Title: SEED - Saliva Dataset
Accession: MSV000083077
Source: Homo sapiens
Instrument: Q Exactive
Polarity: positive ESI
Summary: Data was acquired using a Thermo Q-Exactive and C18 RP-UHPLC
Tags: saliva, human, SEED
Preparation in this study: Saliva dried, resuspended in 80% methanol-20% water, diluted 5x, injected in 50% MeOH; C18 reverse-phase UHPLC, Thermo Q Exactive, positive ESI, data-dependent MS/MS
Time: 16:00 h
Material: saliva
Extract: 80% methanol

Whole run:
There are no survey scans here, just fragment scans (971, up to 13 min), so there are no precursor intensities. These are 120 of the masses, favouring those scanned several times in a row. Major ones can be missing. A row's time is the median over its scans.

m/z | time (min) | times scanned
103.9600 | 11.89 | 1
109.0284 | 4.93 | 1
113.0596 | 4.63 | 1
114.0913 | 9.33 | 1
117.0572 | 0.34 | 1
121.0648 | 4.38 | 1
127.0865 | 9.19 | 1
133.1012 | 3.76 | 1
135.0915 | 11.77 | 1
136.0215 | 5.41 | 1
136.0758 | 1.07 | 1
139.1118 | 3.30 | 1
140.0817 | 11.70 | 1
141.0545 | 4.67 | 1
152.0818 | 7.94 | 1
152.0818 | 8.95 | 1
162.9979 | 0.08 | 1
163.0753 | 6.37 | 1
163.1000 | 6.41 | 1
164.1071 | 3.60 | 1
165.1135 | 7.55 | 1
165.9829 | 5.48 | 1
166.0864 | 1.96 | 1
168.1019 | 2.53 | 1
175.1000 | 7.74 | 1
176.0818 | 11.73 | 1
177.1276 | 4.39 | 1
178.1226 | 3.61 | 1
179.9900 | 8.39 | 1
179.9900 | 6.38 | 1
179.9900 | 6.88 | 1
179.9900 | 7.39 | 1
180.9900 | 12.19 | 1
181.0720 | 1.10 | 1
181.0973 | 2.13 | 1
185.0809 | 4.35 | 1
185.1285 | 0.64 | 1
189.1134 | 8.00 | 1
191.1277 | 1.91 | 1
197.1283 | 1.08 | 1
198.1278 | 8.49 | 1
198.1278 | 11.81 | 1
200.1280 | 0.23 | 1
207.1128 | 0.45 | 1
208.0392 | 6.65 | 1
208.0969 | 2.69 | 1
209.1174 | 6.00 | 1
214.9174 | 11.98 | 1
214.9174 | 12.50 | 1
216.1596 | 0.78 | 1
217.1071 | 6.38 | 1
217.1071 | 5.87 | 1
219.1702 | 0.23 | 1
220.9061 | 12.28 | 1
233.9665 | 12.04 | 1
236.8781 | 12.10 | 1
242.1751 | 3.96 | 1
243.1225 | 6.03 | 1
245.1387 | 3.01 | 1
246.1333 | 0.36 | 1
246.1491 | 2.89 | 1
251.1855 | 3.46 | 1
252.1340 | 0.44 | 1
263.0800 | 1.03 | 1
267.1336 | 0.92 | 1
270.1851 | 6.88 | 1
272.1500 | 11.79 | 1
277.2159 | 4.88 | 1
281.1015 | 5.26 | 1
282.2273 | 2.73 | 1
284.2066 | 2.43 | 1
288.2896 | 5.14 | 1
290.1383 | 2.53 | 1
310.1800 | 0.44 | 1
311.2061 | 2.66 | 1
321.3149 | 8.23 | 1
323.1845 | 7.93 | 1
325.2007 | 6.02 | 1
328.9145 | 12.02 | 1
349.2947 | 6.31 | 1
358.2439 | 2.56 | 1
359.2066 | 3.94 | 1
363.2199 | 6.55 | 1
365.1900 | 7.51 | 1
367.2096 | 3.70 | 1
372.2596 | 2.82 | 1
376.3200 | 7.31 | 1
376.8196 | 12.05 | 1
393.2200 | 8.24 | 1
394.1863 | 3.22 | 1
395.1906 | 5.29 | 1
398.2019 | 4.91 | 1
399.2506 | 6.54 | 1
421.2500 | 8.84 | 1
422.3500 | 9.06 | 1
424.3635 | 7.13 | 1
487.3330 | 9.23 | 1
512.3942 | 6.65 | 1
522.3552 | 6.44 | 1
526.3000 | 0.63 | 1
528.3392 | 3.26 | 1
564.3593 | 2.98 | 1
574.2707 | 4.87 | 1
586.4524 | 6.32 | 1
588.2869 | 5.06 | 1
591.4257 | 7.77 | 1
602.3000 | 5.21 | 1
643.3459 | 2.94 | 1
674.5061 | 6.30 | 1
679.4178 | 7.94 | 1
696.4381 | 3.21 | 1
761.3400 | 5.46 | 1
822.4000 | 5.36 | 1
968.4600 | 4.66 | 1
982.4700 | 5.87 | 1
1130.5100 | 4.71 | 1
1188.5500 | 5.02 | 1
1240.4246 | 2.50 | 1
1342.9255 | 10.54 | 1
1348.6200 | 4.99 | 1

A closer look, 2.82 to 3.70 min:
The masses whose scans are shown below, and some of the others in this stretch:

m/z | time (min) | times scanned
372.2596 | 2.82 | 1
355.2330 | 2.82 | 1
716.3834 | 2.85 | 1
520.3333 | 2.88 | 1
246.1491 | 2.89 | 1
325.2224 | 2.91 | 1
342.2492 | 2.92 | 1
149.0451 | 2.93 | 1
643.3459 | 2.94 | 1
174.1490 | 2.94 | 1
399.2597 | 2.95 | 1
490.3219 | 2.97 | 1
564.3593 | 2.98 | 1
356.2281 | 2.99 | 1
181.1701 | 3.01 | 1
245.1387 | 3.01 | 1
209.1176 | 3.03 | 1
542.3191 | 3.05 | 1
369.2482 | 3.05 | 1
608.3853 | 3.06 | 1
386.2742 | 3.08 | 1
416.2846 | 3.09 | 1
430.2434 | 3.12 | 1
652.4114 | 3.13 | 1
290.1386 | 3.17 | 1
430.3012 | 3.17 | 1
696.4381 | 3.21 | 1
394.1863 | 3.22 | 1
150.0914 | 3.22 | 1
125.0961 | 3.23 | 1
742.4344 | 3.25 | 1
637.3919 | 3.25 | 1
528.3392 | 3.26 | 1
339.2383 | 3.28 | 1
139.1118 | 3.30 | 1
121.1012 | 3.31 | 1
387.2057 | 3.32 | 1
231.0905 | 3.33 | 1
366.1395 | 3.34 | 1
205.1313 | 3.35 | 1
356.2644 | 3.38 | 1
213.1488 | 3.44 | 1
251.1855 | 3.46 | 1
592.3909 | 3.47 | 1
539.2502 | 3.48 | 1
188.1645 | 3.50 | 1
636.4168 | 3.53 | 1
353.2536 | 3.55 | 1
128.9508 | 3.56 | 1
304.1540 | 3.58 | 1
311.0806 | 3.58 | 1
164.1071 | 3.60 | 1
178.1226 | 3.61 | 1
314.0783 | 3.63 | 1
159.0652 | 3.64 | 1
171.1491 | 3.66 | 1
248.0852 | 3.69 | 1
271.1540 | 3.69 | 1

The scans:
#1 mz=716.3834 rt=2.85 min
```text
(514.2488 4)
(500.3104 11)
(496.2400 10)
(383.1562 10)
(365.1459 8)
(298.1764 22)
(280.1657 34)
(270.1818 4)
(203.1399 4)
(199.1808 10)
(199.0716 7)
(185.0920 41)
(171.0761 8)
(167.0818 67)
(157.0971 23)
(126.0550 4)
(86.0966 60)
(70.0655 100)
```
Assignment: Ion C31H54N7O12+, likely [M+H]+ of C31H53N7O12; structure open. Estimated probability 0.98.
Peak formulas, by exact mass: 280.1657 C14H22N3O3+; 270.1818 C13H24N3O3+; 199.1808 C11H23N2O+; 199.0716 C8H11N2O4+; 185.0920 C8H13N2O3+; 171.0761 C7H11N2O3+; 167.0818 C8H11N2O2+; 157.0971 C7H13N2O2+; 126.0550 C6H8NO2+; 86.0966 C5H12N+; 70.0655 C4H8N+

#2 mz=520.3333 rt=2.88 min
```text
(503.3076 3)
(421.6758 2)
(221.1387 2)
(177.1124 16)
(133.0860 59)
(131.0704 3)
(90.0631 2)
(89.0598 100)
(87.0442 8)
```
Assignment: Level 2: undecaethylene glycol | C22H46O12 | [M+NH4]+ | OCCOCCOCCOCCOCCOCCOCCOCCOCCOCCOCCO Isomers are not excluded.
Peak formulas, by exact mass: 503.3076 C22H47O12+; 221.1387 C10H21O5+ (*CCOCCOCCOCCOCCO); 177.1124 C8H17O4+ (*CCOCCOCCOCCO); 133.0860 C6H13O3+ (*CCOCCOCCO); 131.0704 C6H11O3+; 89.0598 C4H9O2+ (*CCOCCO); 87.0442 C4H7O2+

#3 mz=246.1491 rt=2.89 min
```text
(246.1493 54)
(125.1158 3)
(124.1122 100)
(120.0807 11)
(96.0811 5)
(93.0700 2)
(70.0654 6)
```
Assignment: Tentatively 3beta-Benzoyloxytropane, CN1C2CCC1CC(OC(=O)c1ccccc1)C2 (C15H19NO2, [M+H]+). Estimated probability 0.62.
Candidates for C15H19NO2 [M+H]+, with the chance of each: 3beta-Benzoyloxytropane, CN1C2CCC1CC(OC(=O)c1ccccc1)C2: 0.62; something else: 0.38
Peak formulas, by exact mass: 246.1493 precursor; 124.1122 C8H14N+; 120.0807 C8H10N+; 96.0811 C6H10N+; 70.0654 C4H8N+

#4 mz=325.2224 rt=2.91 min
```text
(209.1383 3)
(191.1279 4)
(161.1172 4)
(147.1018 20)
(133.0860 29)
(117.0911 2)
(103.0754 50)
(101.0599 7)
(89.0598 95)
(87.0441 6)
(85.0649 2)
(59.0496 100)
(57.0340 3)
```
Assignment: Ion C15H33O7+, likely [M+H]+ of C15H32O7; structure open. Estimated probability 0.99. Class: Organooxygen compounds.
Candidates for C15H32O7 [M+H]+, with the chance of each: OCCCOCCCOCCCOCCOCCOCCO (in silico): 0.06; CCOCCOCCOCCOCCOCCOCCOC: 0.05; COCCOCCCOCCOCCOCCOCCOC (in silico): 0.03; something else: 0.86
Peak formulas, by exact mass: 147.1018 C7H15O3+; 133.0860 C6H13O3+; 103.0754 C5H11O2+; 101.0599 C5H9O2+; 89.0598 C4H9O2+; 87.0441 C4H7O2+; 59.0496 C3H7O+

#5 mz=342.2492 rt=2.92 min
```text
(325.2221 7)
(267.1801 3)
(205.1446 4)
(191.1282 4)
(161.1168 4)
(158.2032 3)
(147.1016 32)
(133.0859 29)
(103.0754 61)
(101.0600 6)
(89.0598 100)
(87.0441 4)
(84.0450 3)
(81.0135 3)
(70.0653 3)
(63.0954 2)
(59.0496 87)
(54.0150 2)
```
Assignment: Appears at about the same time as scan 4, and the two masses fit one molecule, C15H32O7, as [M+H]+ there and [M+NH4]+ here. So this ion is probably C15H36NO7+.
Candidates for C15H32O7 [M+NH4]+, with the chance of each: CCOCCOCCOCCOCCOCCOCCOC: 0.11; COCCOCCCOCCOCCOCCOCCOC (in silico): 0.08; OCCCOCCCOCCCOCCOCCOCCO (in silico): 0.03; something else: 0.78
Peak formulas, by exact mass: 325.2221 C15H33O7+; 161.1168 C8H17O3+; 147.1016 C7H15O3+; 133.0859 C6H13O3+; 103.0754 C5H11O2+; 101.0600 C5H9O2+; 89.0598 C4H9O2+; 87.0441 C4H7O2+; 59.0496 C3H7O+

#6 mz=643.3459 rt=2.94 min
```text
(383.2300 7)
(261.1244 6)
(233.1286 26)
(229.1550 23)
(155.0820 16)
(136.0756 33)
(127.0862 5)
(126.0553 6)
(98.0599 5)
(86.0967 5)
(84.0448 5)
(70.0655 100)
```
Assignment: Ion C32H47N6O8+, likely [M+H]+ of C32H46N6O8; structure open. Estimated probability 0.99.
Candidates for C32H46N6O8 [M+H]+, with the chance of each: CCC(C)C(NC(=O)C1CCCN1C(=O)CNC(=O)C1CCCN1C(=O)C1CCCN1C(=O)C(N)Cc1ccc(O)cc1)C(=O)O (in silico): 0.09; CC(C)CC(NC(=O)C1CCCN1C(=O)CNC(=O)C1CCCN1C(=O)C1CCCN1C(=O)C(N)Cc1ccc(O)cc1)C(=O)O (in silico): 0.07; something else: 0.84
Peak formulas, by exact mass: 383.2300 C18H31N4O5+; 261.1244 C14H17N2O3+; 233.1286 C13H17N2O2+; 229.1550 C11H21N2O3+; 155.0820 C7H11N2O2+; 136.0756 C8H10NO+; 127.0862 C6H11N2O+; 126.0553 C6H8NO2+; 98.0599 C5H8NO+; 86.0967 C5H12N+; 84.0448 C4H6NO+; 70.0655 C4H8N+

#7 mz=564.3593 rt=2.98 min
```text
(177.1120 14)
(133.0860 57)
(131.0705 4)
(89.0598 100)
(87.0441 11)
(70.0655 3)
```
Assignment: [M+NH4]+ of C24H50O13. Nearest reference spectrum dodecaethylene glycol, OCCOCCOCCOCCOCCOCCOCCOCCOCCOCCOCCOCCO; the fit is partial, so an isomer is as likely.
Peak formulas, by exact mass: 177.1120 C8H17O4+; 133.0860 C6H13O3+; 131.0705 C6H11O3+; 89.0598 C4H9O2+; 87.0441 C4H7O2+

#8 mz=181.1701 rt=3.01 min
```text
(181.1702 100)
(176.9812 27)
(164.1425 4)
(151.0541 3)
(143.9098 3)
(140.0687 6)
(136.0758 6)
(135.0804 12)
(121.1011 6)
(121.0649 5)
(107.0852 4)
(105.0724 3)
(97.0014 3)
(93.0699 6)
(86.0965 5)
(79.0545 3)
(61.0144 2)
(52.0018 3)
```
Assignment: Best ion formula, uncertain: C11H21N2+. This scan alone may not settle the call.

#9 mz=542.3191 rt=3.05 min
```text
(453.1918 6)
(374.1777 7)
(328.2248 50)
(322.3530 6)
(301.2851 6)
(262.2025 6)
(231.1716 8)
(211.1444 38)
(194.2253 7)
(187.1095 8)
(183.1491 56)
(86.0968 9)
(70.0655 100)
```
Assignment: Ion C25H44N5O8+, likely [M+H]+ of C25H43N5O8; structure open. Estimated probability 0.99.
Candidates for C25H43N5O8 [M+H]+, with the chance of each: CC(C)CC(NC(=O)C1CCCN1C(=O)C(NC(=O)C(N)CC(=O)O)C(C)C)C(=O)NC(C(=O)O)C(C)C (in silico): 0.14; CCC(C)C(NC(=O)C1CCCN1C(=O)C(NC(=O)C(N)CC(=O)O)C(C)C)C(=O)NC(C(=O)O)C(C)C (in silico): 0.06; something else: 0.80
Peak formulas, by exact mass: 301.2851 C17H37N2O2+; 211.1444 C11H19N2O2+; 183.1491 C10H19N2O+; 86.0968 C5H12N+; 70.0655 C4H8N+

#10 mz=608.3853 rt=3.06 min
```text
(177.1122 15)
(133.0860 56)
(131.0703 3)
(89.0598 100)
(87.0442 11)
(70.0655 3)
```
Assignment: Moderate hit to HO-PEG13-OH, OCCOCCOCCOCCOCCOCCOCCOCCOCCOCCOCCOCCOCCO; C26H54O14 as [M+NH4]+. The formula is firmer than the structure.
Peak formulas, by exact mass: 177.1122 C8H17O4+; 133.0860 C6H13O3+; 89.0598 C4H9O2+; 87.0442 C4H7O2+

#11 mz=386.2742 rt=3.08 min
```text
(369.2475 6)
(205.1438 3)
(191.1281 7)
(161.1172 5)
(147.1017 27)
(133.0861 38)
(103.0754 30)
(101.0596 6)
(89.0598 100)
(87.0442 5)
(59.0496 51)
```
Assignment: Ion C17H40NO8+, likely [M+NH4]+ of C17H36O8; structure open. Estimated probability 0.99.
Peak formulas, by exact mass: 369.2475 C17H37O8+; 191.1281 C9H19O4+; 161.1172 C8H17O3+; 147.1017 C7H15O3+; 133.0861 C6H13O3+; 103.0754 C5H11O2+; 101.0596 C5H9O2+; 89.0598 C4H9O2+; 87.0442 C4H7O2+; 59.0496 C3H7O+

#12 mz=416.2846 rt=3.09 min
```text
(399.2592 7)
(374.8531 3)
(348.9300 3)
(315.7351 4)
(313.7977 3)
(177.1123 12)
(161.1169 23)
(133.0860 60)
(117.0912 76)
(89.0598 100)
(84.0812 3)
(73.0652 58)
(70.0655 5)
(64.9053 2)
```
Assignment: [M+NH4]+ of C18H38O9, probably 3,6,9,12,15,18,21,24-octaoxahexacosan-1-ol, CCOCCOCCOCCOCCOCCOCCOCCOCCO. Estimated probability 0.73.
Candidates for C18H38O9 [M+NH4]+, with the chance of each: 3,6,9,12,15,18,21,24-octaoxahexacosan-1-ol, CCOCCOCCOCCOCCOCCOCCOCCOCCO: 0.73; something else: 0.27
Peak formulas, by exact mass: 399.2592 C18H39O9+; 177.1123 C8H17O4+; 161.1169 C8H17O3+ (*CCOCCOCCOCC); 133.0860 C6H13O3+; 117.0912 C6H13O2+ (*CCOCCOCC); 89.0598 C4H9O2+; 73.0652 C4H9O+ (*CCOCC)

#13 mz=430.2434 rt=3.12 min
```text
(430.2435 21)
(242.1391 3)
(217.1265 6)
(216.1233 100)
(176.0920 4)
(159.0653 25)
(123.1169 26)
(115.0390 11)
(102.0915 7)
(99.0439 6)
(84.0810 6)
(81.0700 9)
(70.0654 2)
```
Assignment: Composition C21H36NO8+; not identified further. Estimated probability 0.99.
Peak formulas, by exact mass: 430.2435 precursor; 216.1233 C10H18NO4+; 176.0920 C7H14NO4+; 159.0653 C7H11O4+; 123.1169 C9H15+; 115.0390 C5H7O3+; 102.0915 C5H12NO+; 99.0439 C5H7O2+; 84.0810 C5H10N+; 81.0700 C6H9+

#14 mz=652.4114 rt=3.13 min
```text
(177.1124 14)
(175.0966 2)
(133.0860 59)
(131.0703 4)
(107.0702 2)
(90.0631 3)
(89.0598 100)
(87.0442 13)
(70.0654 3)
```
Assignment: C28H58O15, [M+NH4]+: HO-PEG14-OH or an isomer (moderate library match). OCCOCCOCCOCCOCCOCCOCCOCCOCCOCCOCCOCCOCCOCCO.
Peak formulas, by exact mass: 177.1124 C8H17O4+; 175.0966 C8H15O4+; 133.0860 C6H13O3+; 131.0703 C6H11O3+; 89.0598 C4H9O2+; 87.0442 C4H7O2+

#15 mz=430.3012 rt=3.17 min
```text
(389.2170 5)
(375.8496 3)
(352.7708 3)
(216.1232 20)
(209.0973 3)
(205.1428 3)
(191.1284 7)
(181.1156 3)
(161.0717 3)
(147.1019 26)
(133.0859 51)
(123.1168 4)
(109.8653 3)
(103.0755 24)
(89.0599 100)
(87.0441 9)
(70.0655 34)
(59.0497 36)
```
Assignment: Composition C19H44NO9+; not identified further. Estimated probability 0.98.
Peak formulas, by exact mass: 216.1232 C10H18NO4+; 191.1284 C9H19O4+; 147.1019 C7H15O3+; 133.0859 C6H13O3+; 103.0755 C5H11O2+; 89.0599 C4H9O2+; 87.0441 C4H7O2+; 59.0497 C3H7O+

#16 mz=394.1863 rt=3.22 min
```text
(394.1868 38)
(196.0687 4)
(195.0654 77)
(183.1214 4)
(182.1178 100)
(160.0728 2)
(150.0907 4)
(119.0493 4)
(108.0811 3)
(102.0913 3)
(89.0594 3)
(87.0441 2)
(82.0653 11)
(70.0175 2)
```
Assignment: Tentatively COC(=O)C1C(OC(=O)c2cc(OC)c(OC)c(OC)c2)CC2CCC1N2C (C20H27NO7, [M+H]+). Estimated probability 0.70. Class: Benzene and substituted derivatives.
Candidates for C20H27NO7 [M+H]+, with the chance of each: COC(=O)C1C(OC(=O)c2cc(OC)c(OC)c(OC)c2)CC2CCC1N2C: 0.70; something else: 0.30
Peak formulas, by exact mass: 394.1868 precursor; 195.0654 C10H11O4+; 182.1178 C10H16NO2+; 82.0653 C5H8N+

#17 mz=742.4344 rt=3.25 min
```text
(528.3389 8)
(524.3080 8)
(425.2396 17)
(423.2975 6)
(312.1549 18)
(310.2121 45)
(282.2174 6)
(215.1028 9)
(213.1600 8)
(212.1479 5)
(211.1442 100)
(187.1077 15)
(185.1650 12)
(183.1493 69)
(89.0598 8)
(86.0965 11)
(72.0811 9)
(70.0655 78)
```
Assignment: Ion C34H60N7O11+, likely [M+H]+ of C34H59N7O11; structure open. Estimated probability 1.00.
Peak formulas, by exact mass: 312.1549 C14H22N3O5+; 310.2121 C16H28N3O3+; 282.2174 C15H28N3O2+; 215.1028 C9H15N2O4+; 213.1600 C11H21N2O2+; 211.1442 C11H19N2O2+; 187.1077 C8H15N2O3+; 185.1650 C10H21N2O+; 183.1493 C10H19N2O+; 89.0598 C4H9O2+; 86.0965 C5H12N+; 72.0811 C4H10N+; 70.0655 C4H8N+

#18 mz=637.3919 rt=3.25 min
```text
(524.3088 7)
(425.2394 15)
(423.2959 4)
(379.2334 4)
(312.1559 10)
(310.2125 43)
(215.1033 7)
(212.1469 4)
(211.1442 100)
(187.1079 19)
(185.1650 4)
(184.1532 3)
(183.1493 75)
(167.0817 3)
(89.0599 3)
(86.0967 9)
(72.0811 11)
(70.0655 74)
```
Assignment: Ion C31H53N6O8+, likely [M+H]+ of C31H52N6O8; structure open. Estimated probability 0.99.
Peak formulas, by exact mass: 524.3088 C25H42N5O7+; 425.2394 C20H33N4O6+; 312.1559 C14H22N3O5+; 310.2125 C16H28N3O3+; 211.1442 C11H19N2O2+; 187.1079 C8H15N2O3+; 185.1650 C10H21N2O+; 183.1493 C10H19N2O+; 86.0967 C5H12N+; 72.0811 C4H10N+; 70.0655 C4H8N+

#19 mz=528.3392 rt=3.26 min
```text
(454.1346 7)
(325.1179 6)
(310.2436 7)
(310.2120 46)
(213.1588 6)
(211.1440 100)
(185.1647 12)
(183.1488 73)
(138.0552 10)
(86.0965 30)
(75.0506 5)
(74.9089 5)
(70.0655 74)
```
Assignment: Ion C25H46N5O7+, likely [M+H]+ of C25H45N5O7; structure open. Estimated probability 0.98.
Peak formulas, by exact mass: 310.2120 C16H28N3O3+; 211.1440 C11H19N2O2+; 185.1647 C10H21N2O+; 183.1488 C10H19N2O+; 138.0552 C7H8NO2+; 86.0965 C5H12N+; 70.0655 C4H8N+

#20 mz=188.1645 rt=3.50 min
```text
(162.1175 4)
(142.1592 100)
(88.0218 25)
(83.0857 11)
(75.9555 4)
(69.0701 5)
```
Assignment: Tentatively 2-Aminodecanoic acid, CCCCCCCCC(N)C(=O)O (C10H21NO2, [M+H]+). Estimated probability 0.67.
Candidates for C10H21NO2 [M+H]+, with the chance of each: 2-Aminodecanoic acid, CCCCCCCCC(N)C(=O)O: 0.67; 2-amino-8-methylnonanoic acid, CC(C)CCCCCC(N)C(=O)O: 0.03; something else: 0.30
Peak formulas, by exact mass: 142.1592 C9H20N+; 83.0857 C6H11+; 69.0701 C5H9+

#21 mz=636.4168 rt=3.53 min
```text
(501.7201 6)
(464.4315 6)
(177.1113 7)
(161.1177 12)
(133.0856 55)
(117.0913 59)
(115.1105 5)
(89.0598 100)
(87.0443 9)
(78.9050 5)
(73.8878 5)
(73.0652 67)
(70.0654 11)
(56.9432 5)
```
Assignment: Tentatively CCOCCOCCOCCOCCOCCOCCOCCOCCOCCOCCOCCOCCOCCO (C28H58O14, [M+NH4]+). Estimated probability 0.68.
Candidates for C28H58O14 [M+NH4]+, with the chance of each: CCOCCOCCOCCOCCOCCOCCOCCOCCOCCOCCOCCOCCOCCO: 0.68; something else: 0.32
Peak formulas, by exact mass: 177.1113 C8H17O4+; 161.1177 C8H17O3+; 133.0856 C6H13O3+; 117.0913 C6H13O2+; 89.0598 C4H9O2+; 87.0443 C4H7O2+; 73.0652 C4H9O+

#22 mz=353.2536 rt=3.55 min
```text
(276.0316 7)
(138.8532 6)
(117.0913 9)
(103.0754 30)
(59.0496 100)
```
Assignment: Best ion formula, uncertain: C17H37O7+. Estimated probability 0.83.
Candidates for C17H36O7 [M+H]+, with the chance of each: CC(O)COC(C)COC(C)COC(C)COC(C)COC(C)O: 0.11; COCCOCCOCC(COC(C)(C)C)OCCOCCOC: 0.05; something else: 0.84
Peak formulas, by exact mass: 117.0913 C6H13O2+; 103.0754 C5H11O2+; 59.0496 C3H7O+

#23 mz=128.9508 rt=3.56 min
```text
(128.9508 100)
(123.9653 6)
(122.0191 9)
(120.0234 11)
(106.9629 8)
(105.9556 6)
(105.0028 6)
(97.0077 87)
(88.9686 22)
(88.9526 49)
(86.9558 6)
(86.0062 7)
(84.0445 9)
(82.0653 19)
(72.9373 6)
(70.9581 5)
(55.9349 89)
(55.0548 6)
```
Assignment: Reads as inorganic or metal-containing ion. Estimated probability 0.80.

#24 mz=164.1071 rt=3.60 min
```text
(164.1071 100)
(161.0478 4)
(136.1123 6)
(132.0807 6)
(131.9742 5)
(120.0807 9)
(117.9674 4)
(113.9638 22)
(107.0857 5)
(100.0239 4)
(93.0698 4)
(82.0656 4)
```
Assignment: Ion C10H14NO+, likely [M+H]+ of C10H13NO; structure open.

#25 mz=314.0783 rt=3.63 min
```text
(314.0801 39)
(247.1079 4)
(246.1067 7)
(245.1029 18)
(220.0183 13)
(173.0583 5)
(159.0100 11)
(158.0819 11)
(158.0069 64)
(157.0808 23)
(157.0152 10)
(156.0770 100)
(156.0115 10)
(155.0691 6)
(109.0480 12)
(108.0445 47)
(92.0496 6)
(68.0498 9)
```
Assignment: Low-mass fragments fit 156.0770 C6H10N3O2+, 108.0445 C6H6NO+, 92.0496 C6H6N+, 68.0498 C4H6N+. Formula: undetermined. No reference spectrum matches.

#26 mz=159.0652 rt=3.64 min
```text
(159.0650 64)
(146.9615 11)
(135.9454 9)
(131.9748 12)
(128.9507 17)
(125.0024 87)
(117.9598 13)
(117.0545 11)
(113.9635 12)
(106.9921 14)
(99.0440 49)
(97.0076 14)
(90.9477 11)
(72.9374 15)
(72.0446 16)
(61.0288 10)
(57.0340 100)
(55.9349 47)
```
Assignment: Best ion formula, uncertain: C7H11O4+.

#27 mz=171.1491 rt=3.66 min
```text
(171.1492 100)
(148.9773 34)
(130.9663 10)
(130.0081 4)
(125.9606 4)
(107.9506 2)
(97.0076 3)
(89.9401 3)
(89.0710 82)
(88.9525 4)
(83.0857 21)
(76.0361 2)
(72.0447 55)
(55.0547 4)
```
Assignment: Ion C9H19N2O+, likely [M+H]+ of C9H18N2O; structure open. Estimated probability 0.88.
Candidates for C9H18N2O [M+H]+, with the chance of each: 3-Cyclohexyl-1,1-dimethylurea, CN(C)C(=O)NC1CCCCC1: 0.49; something else: 0.51
Peak formulas, by exact mass: 171.1492 precursor; 89.0710 C3H9N2O+; 83.0857 C6H11+; 72.0447 C3H6NO+; 55.0547 C4H7+

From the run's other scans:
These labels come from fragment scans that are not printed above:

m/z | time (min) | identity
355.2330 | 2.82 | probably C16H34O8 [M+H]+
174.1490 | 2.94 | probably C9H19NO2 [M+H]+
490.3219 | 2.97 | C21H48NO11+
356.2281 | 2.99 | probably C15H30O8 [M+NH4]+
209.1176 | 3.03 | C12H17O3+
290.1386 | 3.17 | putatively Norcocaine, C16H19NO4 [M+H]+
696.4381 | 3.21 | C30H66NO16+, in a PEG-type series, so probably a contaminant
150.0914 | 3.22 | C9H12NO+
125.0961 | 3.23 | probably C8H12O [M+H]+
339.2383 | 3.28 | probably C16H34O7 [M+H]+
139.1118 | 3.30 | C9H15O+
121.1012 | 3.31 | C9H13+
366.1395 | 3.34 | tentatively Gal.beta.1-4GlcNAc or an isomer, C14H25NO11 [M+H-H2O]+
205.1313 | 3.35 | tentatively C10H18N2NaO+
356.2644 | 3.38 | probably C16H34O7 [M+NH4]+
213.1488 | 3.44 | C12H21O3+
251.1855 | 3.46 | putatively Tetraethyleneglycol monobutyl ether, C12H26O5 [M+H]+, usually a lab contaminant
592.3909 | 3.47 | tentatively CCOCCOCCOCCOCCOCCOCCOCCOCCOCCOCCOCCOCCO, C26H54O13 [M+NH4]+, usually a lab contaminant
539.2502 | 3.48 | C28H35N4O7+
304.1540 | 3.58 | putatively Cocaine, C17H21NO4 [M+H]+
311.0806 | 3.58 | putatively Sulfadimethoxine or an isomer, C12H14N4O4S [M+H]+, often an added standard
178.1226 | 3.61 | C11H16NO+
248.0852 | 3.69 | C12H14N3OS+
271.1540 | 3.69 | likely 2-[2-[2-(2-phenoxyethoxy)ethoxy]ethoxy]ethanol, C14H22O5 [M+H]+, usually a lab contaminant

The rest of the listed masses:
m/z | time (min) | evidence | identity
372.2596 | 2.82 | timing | probably [M+NH4]+ of the molecule that gives 355.2330 (C16H34O8)
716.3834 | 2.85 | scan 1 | probably C31H53N7O12 [M+H]+
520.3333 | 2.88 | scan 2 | putatively undecaethylene glycol, C22H46O12 [M+NH4]+, usually a lab contaminant
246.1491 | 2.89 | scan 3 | tentatively 3beta-Benzoyloxytropane, C15H19NO2 [M+H]+
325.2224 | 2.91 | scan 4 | probably C15H32O7 [M+H]+
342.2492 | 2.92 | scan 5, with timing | probably [M+NH4]+ of the molecule that gives 325.2224 (C15H32O7)
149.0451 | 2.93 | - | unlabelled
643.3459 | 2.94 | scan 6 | probably C32H46N6O8 [M+H]+
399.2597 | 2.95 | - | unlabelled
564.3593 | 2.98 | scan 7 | tentatively dodecaethylene glycol or an isomer, C24H50O13 [M+NH4]+, usually a lab contaminant
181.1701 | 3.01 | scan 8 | tentatively C11H21N2+
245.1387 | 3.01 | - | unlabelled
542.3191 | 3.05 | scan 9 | probably C25H43N5O8 [M+H]+
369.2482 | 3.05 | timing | probably [M+H]+ of the molecule that gives 386.2742 (C17H36O8)
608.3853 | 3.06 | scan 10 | tentatively HO-PEG13-OH or an isomer, C26H54O14 [M+NH4]+, usually a lab contaminant
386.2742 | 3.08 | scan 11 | probably C17H36O8 [M+NH4]+
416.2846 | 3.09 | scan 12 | likely 3,6,9,12,15,18,21,24-octaoxahexacosan-1-ol, C18H38O9 [M+NH4]+, usually a lab contaminant
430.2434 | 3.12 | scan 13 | C21H36NO8+
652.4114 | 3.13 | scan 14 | tentatively HO-PEG14-OH or an isomer, C28H58O15 [M+NH4]+, usually a lab contaminant
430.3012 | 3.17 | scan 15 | C19H44NO9+
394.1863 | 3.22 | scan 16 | tentatively COC(=O)C1C(OC(=O)c2cc(OC)c(OC)c(OC)c2)CC2CCC1N2C, C20H27NO7 [M+H]+
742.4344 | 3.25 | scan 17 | probably C34H59N7O11 [M+H]+
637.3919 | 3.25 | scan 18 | probably C31H52N6O8 [M+H]+
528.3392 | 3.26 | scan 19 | probably C25H45N5O7 [M+H]+
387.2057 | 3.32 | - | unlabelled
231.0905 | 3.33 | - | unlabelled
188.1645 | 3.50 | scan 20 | tentatively 2-Aminodecanoic acid, C10H21NO2 [M+H]+
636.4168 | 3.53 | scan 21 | tentatively CCOCCOCCOCCOCCOCCOCCOCCOCCOCCOCCOCCOCCOCCO, C28H58O14 [M+NH4]+, usually a lab contaminant
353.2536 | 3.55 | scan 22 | tentatively C17H37O7+
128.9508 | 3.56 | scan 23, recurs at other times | probably an inorganic or metal-containing ion (perhaps background, or a peak's tail)
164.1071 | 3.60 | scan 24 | probably C10H13NO [M+H]+
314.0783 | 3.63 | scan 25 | unlabelled
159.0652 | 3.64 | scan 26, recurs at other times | tentatively C7H11O4+ (perhaps background, or a peak's tail)
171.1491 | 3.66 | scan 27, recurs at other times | probably C9H18N2O [M+H]+ (perhaps background, or a peak's tail)

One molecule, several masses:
- At 2.82 min, 2 masses probably come from one molecule, C16H34O8: 355.2330 [M+H]+ and 372.2596 [M+NH4]+.
- At 2.91 min, 2 masses probably come from one molecule, C15H32O7: 325.2224 [M+H]+ and 342.2492 [M+NH4]+.
- At 3.08 min, 2 masses probably come from one molecule, C17H36O8: 386.2742 [M+NH4]+ and 369.2482 [M+H]+.